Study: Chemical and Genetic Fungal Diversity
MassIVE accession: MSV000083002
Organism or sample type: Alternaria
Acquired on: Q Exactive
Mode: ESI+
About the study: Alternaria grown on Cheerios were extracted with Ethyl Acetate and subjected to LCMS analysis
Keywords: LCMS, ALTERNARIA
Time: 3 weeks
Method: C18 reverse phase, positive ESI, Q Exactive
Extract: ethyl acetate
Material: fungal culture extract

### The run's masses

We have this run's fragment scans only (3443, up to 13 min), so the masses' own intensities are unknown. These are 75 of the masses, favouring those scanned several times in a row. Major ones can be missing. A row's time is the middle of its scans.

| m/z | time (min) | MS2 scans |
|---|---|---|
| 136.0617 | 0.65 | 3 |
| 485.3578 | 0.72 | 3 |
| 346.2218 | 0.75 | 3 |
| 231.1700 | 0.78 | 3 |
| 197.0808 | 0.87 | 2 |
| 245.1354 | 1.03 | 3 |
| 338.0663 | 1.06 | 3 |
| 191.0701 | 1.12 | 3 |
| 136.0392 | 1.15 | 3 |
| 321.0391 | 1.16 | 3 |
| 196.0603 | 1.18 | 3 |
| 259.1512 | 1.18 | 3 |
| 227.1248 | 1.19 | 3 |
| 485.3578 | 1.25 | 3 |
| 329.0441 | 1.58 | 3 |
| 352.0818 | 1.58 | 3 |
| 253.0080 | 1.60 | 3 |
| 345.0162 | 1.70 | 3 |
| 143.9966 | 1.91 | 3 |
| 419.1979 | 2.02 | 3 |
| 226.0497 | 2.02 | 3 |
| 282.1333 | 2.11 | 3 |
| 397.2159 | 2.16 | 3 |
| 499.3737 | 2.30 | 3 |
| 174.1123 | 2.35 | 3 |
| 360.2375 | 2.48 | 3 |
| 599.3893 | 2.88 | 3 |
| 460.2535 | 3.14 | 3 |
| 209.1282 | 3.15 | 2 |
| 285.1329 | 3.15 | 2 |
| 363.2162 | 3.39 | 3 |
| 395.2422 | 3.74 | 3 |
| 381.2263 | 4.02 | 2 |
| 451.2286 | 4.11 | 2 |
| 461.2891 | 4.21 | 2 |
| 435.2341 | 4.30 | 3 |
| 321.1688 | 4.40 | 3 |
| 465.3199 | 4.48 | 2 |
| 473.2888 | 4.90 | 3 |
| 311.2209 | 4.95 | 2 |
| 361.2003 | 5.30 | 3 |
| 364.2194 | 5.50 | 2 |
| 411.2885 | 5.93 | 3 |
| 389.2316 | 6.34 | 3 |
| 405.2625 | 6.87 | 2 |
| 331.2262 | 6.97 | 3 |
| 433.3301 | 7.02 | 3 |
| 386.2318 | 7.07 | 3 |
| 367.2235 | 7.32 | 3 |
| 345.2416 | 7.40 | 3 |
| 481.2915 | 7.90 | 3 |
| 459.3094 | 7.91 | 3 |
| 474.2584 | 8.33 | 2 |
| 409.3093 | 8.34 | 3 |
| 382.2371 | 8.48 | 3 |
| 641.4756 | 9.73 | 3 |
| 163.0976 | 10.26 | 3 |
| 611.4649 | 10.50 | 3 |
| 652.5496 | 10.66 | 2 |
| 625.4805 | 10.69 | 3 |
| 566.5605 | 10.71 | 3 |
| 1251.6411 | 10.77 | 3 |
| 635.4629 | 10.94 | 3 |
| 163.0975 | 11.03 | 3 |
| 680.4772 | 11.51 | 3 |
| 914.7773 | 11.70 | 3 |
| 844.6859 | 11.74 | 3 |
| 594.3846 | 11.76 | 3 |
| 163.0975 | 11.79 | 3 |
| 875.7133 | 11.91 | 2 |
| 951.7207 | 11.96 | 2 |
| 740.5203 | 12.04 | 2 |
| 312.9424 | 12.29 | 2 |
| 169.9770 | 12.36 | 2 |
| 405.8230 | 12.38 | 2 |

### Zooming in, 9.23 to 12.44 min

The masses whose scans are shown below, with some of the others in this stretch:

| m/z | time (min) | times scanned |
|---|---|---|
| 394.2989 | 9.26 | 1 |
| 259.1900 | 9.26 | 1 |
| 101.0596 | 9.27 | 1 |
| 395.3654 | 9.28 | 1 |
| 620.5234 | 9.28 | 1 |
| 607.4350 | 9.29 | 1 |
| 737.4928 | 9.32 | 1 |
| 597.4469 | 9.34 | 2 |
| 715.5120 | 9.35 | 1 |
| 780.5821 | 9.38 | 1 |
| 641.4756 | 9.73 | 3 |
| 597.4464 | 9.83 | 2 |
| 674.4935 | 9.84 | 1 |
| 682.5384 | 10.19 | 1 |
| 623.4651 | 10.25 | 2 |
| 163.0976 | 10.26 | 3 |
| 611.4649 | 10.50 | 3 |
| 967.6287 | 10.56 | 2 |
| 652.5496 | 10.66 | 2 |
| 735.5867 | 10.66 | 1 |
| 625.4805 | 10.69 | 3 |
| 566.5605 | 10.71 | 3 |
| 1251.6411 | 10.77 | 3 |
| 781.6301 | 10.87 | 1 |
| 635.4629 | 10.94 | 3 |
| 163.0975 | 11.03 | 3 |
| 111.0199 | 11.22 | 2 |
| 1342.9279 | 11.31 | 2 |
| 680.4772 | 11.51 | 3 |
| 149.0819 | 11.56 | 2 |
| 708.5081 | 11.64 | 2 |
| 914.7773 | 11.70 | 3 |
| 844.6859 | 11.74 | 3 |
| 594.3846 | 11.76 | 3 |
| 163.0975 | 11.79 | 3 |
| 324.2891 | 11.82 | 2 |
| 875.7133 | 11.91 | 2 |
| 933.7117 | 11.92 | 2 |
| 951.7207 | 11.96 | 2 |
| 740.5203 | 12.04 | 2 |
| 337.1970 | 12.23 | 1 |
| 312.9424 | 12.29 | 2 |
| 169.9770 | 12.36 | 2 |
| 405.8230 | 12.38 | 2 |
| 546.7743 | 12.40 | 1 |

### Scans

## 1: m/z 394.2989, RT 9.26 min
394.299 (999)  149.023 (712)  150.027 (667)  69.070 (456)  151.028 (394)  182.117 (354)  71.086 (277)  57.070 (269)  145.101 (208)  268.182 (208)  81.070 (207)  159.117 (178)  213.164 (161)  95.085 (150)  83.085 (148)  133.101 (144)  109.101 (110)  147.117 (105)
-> Small ions: 159.117 C12H15+, 147.117 C11H15+, 145.101 C11H13+, 133.101 C10H13+, 109.101 C8H13+, 95.085 C7H11+, 83.085 C6H11+, 81.070 C6H9+, 71.086 C5H11+, 69.070 C5H9+, 57.070 C4H9+.

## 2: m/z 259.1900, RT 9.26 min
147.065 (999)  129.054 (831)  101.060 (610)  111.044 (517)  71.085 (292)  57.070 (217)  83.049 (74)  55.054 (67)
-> Likely Mono(2-ethylhexyl) adipate, CCCCC(CC)COC(=O)CCCCC(=O)O or a close isomer (C14H26O4, [M+H]+). Estimated probability 0.83.
Chance of each structure for C14H26O4 [M+H]+: Mono(2-ethylhexyl) adipate, CCCCC(CC)COC(=O)CCCCC(=O)O 0.40; Diisobutyl adipate, CC(C)COC(=O)CCCCC(=O)OCC(C)C 0.04; other 0.56
Assigned peaks: 147.065: C6H11O4+; 129.054: C6H9O3+; 111.044: C6H7O2+; 101.060: C5H9O2+; 83.049: C5H7O+; 71.085: C5H11+; 57.070: C4H9+; 55.054: C4H7+

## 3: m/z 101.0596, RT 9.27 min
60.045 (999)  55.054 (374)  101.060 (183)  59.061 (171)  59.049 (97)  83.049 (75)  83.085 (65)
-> Ion formula C5H9O2+; adduct and structure open. Possibly formed in the source.

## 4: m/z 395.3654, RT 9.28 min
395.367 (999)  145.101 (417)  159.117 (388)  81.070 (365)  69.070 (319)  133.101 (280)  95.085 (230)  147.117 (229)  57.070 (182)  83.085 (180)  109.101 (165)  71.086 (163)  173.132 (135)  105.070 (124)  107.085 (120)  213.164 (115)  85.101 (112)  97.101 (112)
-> C29H47+; most likely C29H50O2 as [M+H-2H2O]+. No structure assigned. Estimated probability 0.86. Likely class: Steroids and steroid derivatives.
Assigned peaks: 395.367: precursor; 213.164: C16H21+; 173.132: C13H17+; 159.117: C12H15+; 147.117: C11H15+; 145.101: C11H13+; 133.101: C10H13+; 109.101: C8H13+; 107.085: C8H11+; 105.070: C8H9+; 97.101: C7H13+; 95.085: C7H11+; 85.101: C6H13+; 83.085: C6H11+; 81.070: C6H9+; 71.086: C5H11+; 69.070: C5H9+; 57.070: C4H9+

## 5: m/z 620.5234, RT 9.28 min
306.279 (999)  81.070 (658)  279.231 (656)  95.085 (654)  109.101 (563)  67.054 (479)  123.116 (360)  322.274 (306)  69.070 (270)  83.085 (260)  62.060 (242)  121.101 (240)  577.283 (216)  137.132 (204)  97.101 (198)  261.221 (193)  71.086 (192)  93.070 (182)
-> Tentative composition C38H70NO5+. Estimated probability 0.81.
Assigned peaks: 322.274: C20H36NO2+; 306.279: C20H36NO+; 279.231: C18H31O2+; 261.221: C18H29O+; 137.132: C10H17+; 123.116: C9H15+; 109.101: C8H13+; 97.101: C7H13+; 95.085: C7H11+; 93.070: C7H9+; 83.085: C6H11+; 81.070: C6H9+; 71.086: C5H11+; 69.070: C5H9+; 67.054: C5H7+; 62.060: C2H8NO+

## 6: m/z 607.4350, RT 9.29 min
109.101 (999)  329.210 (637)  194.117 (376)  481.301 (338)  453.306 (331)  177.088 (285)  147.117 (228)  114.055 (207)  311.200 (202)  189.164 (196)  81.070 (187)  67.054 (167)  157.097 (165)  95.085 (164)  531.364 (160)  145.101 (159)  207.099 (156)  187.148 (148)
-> Tentative composition C39H59O5+. Estimated probability 0.59.
Assigned peaks: 329.210: C21H29O3+; 311.200: C21H27O2+; 189.164: C14H21+; 187.148: C14H19+; 147.117: C11H15+; 145.101: C11H13+; 109.101: C8H13+; 95.085: C7H11+; 81.070: C6H9+; 67.054: C5H7+

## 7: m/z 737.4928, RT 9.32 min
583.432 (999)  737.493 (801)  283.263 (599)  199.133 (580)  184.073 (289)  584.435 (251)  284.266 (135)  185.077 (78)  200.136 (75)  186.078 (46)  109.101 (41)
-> Candidate ion formulas, none certain: C40H69N2O10+ 0.43.

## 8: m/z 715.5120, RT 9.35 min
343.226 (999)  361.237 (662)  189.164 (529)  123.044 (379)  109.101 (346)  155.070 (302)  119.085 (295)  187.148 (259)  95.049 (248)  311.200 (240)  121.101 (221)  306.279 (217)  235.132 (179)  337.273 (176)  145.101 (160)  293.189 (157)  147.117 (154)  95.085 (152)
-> Candidate ion formulas, none certain: C43H71O8+ 0.70. If right, neutral C43H70O8, [M+H]+. If C43H71O8+: peaks explained: 361.237 C22H33O4+, 343.226 C22H31O3+, 337.273 C21H37O3+, 311.200 C21H27O2+, 293.189 C21H25O+, 235.132 C14H19O3+, 189.164 C14H21+, 187.148 C14H19+, 155.070 C8H11O3+, 147.117 C11H15+, 145.101 C11H13+, 123.044 C7H7O2+, 119.085 C9H11+, 109.101 C8H13+, 95.085 C7H11+, 95.049 C6H7O+.

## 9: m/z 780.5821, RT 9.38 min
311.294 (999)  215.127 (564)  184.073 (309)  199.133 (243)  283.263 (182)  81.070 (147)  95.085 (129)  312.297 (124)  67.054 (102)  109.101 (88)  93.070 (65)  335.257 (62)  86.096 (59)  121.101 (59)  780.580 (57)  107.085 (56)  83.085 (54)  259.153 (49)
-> Small ions: 109.101 C8H13+, 107.085 C8H11+, 95.085 C7H11+, 93.070 C7H9+, 86.096 C5H12N+, 83.085 C6H11+, 81.070 C6H9+, 67.054 C5H7+.

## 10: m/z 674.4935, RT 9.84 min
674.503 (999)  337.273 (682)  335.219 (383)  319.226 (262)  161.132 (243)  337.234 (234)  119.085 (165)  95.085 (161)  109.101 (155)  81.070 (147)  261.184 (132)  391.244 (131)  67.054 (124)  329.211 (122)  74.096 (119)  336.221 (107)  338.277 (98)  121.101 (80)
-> Small ions: 161.132 C12H17+, 119.085 C9H11+, 109.101 C8H13+, 95.085 C7H11+, 81.070 C6H9+, 74.096 C4H12N+, 67.054 C5H7+.

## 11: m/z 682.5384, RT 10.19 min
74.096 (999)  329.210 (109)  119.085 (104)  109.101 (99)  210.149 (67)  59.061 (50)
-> Candidate ion formulas, none certain: C43H72NO5+ 0.77. If C43H72NO5+: fragment formulas: 329.210 C21H29O3+, 210.149 C12H20NO2+, 119.085 C9H11+, 109.101 C8H13+.

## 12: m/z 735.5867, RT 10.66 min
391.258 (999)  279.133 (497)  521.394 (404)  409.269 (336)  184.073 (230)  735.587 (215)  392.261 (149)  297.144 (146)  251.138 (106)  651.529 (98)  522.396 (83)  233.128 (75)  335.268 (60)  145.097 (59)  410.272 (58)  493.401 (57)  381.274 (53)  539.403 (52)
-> Tentative composition C43H79N2O7+. Estimated probability 0.59.
Assigned peaks: 735.587: precursor; 651.529: C38H71N2O6+ (C5H8O lost); 539.403: C30H55N2O6+; 521.394: C30H53N2O5+; 493.401: C29H53N2O4+; 409.269: C22H37N2O5+; 391.258: C22H35N2O4+; 381.274: C21H37N2O4+; 297.144: C14H21N2O5+; 279.133: C14H19N2O4+; 251.138: C13H19N2O3+; 233.128: C13H17N2O2+; 145.097: C6H13N2O2+

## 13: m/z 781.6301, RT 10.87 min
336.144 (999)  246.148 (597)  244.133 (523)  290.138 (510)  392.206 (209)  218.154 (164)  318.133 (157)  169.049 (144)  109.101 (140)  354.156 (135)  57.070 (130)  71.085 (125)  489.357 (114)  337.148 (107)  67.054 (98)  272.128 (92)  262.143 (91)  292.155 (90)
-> Small ions: 169.049 C8H9O4+, 109.101 C8H13+, 71.085 C5H11+, 67.054 C5H7+, 57.070 C4H9+.

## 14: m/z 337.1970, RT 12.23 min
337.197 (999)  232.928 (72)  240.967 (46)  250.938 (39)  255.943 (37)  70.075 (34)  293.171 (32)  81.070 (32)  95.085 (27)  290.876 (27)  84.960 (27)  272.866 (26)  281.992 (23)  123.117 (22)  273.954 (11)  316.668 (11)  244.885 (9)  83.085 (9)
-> Small ions: 123.117 C9H15+, 95.085 C7H11+, 83.085 C6H11+, 81.070 C6H9+.

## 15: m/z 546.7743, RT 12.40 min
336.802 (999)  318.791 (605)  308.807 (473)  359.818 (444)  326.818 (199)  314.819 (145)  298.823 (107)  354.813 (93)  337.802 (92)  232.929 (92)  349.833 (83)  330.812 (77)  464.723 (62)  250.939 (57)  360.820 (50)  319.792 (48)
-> Reads as inorganic or metal-containing ion. Estimated probability 0.65.

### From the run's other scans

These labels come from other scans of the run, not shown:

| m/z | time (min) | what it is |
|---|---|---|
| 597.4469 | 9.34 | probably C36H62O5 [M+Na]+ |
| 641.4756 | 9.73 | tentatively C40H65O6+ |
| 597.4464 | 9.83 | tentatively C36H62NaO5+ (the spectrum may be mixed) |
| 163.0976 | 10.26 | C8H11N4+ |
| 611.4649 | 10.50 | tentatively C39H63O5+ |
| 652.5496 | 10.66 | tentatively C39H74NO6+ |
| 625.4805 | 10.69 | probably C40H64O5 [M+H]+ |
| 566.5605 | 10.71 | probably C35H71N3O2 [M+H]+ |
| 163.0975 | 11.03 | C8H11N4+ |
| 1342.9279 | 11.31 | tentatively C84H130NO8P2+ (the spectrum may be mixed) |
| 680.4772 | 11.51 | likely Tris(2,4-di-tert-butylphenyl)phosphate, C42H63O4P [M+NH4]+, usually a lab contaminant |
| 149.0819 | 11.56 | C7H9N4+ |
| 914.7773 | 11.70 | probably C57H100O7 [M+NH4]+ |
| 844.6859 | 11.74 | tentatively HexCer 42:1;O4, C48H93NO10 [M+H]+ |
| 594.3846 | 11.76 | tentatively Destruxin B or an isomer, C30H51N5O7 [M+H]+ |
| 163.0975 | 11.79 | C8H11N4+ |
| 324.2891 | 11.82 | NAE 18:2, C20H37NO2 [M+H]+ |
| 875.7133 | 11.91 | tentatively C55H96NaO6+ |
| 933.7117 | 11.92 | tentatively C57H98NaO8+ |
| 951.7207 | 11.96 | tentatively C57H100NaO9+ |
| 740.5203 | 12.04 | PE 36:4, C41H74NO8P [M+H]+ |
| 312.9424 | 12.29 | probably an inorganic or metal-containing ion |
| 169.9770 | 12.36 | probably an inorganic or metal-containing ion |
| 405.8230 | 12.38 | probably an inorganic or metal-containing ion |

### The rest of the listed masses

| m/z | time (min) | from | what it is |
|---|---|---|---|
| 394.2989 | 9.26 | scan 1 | unassigned |
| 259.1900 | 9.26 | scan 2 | likely Mono(2-ethylhexyl) adipate or an isomer, C14H26O4 [M+H]+, usually a lab contaminant |
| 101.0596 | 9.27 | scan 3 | probably C5H9O2+ |
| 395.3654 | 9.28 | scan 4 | probably C29H50O2 [M+H-2H2O]+ |
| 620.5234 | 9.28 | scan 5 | tentatively C38H70NO5+ |
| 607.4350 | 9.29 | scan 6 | tentatively C39H59O5+ |
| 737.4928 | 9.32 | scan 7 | unassigned |
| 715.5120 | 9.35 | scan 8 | unassigned |
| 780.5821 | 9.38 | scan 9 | unassigned |
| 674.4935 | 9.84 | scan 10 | unassigned |
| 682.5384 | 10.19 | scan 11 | unassigned |
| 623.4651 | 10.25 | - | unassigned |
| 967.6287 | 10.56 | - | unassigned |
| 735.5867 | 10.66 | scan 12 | tentatively C43H79N2O7+ |
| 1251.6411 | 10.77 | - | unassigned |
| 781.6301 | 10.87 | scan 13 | unassigned |
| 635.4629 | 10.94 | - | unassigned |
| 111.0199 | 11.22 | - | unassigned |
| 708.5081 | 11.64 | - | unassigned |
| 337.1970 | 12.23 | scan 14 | unassigned |
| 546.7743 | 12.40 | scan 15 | probably an inorganic or metal-containing ion |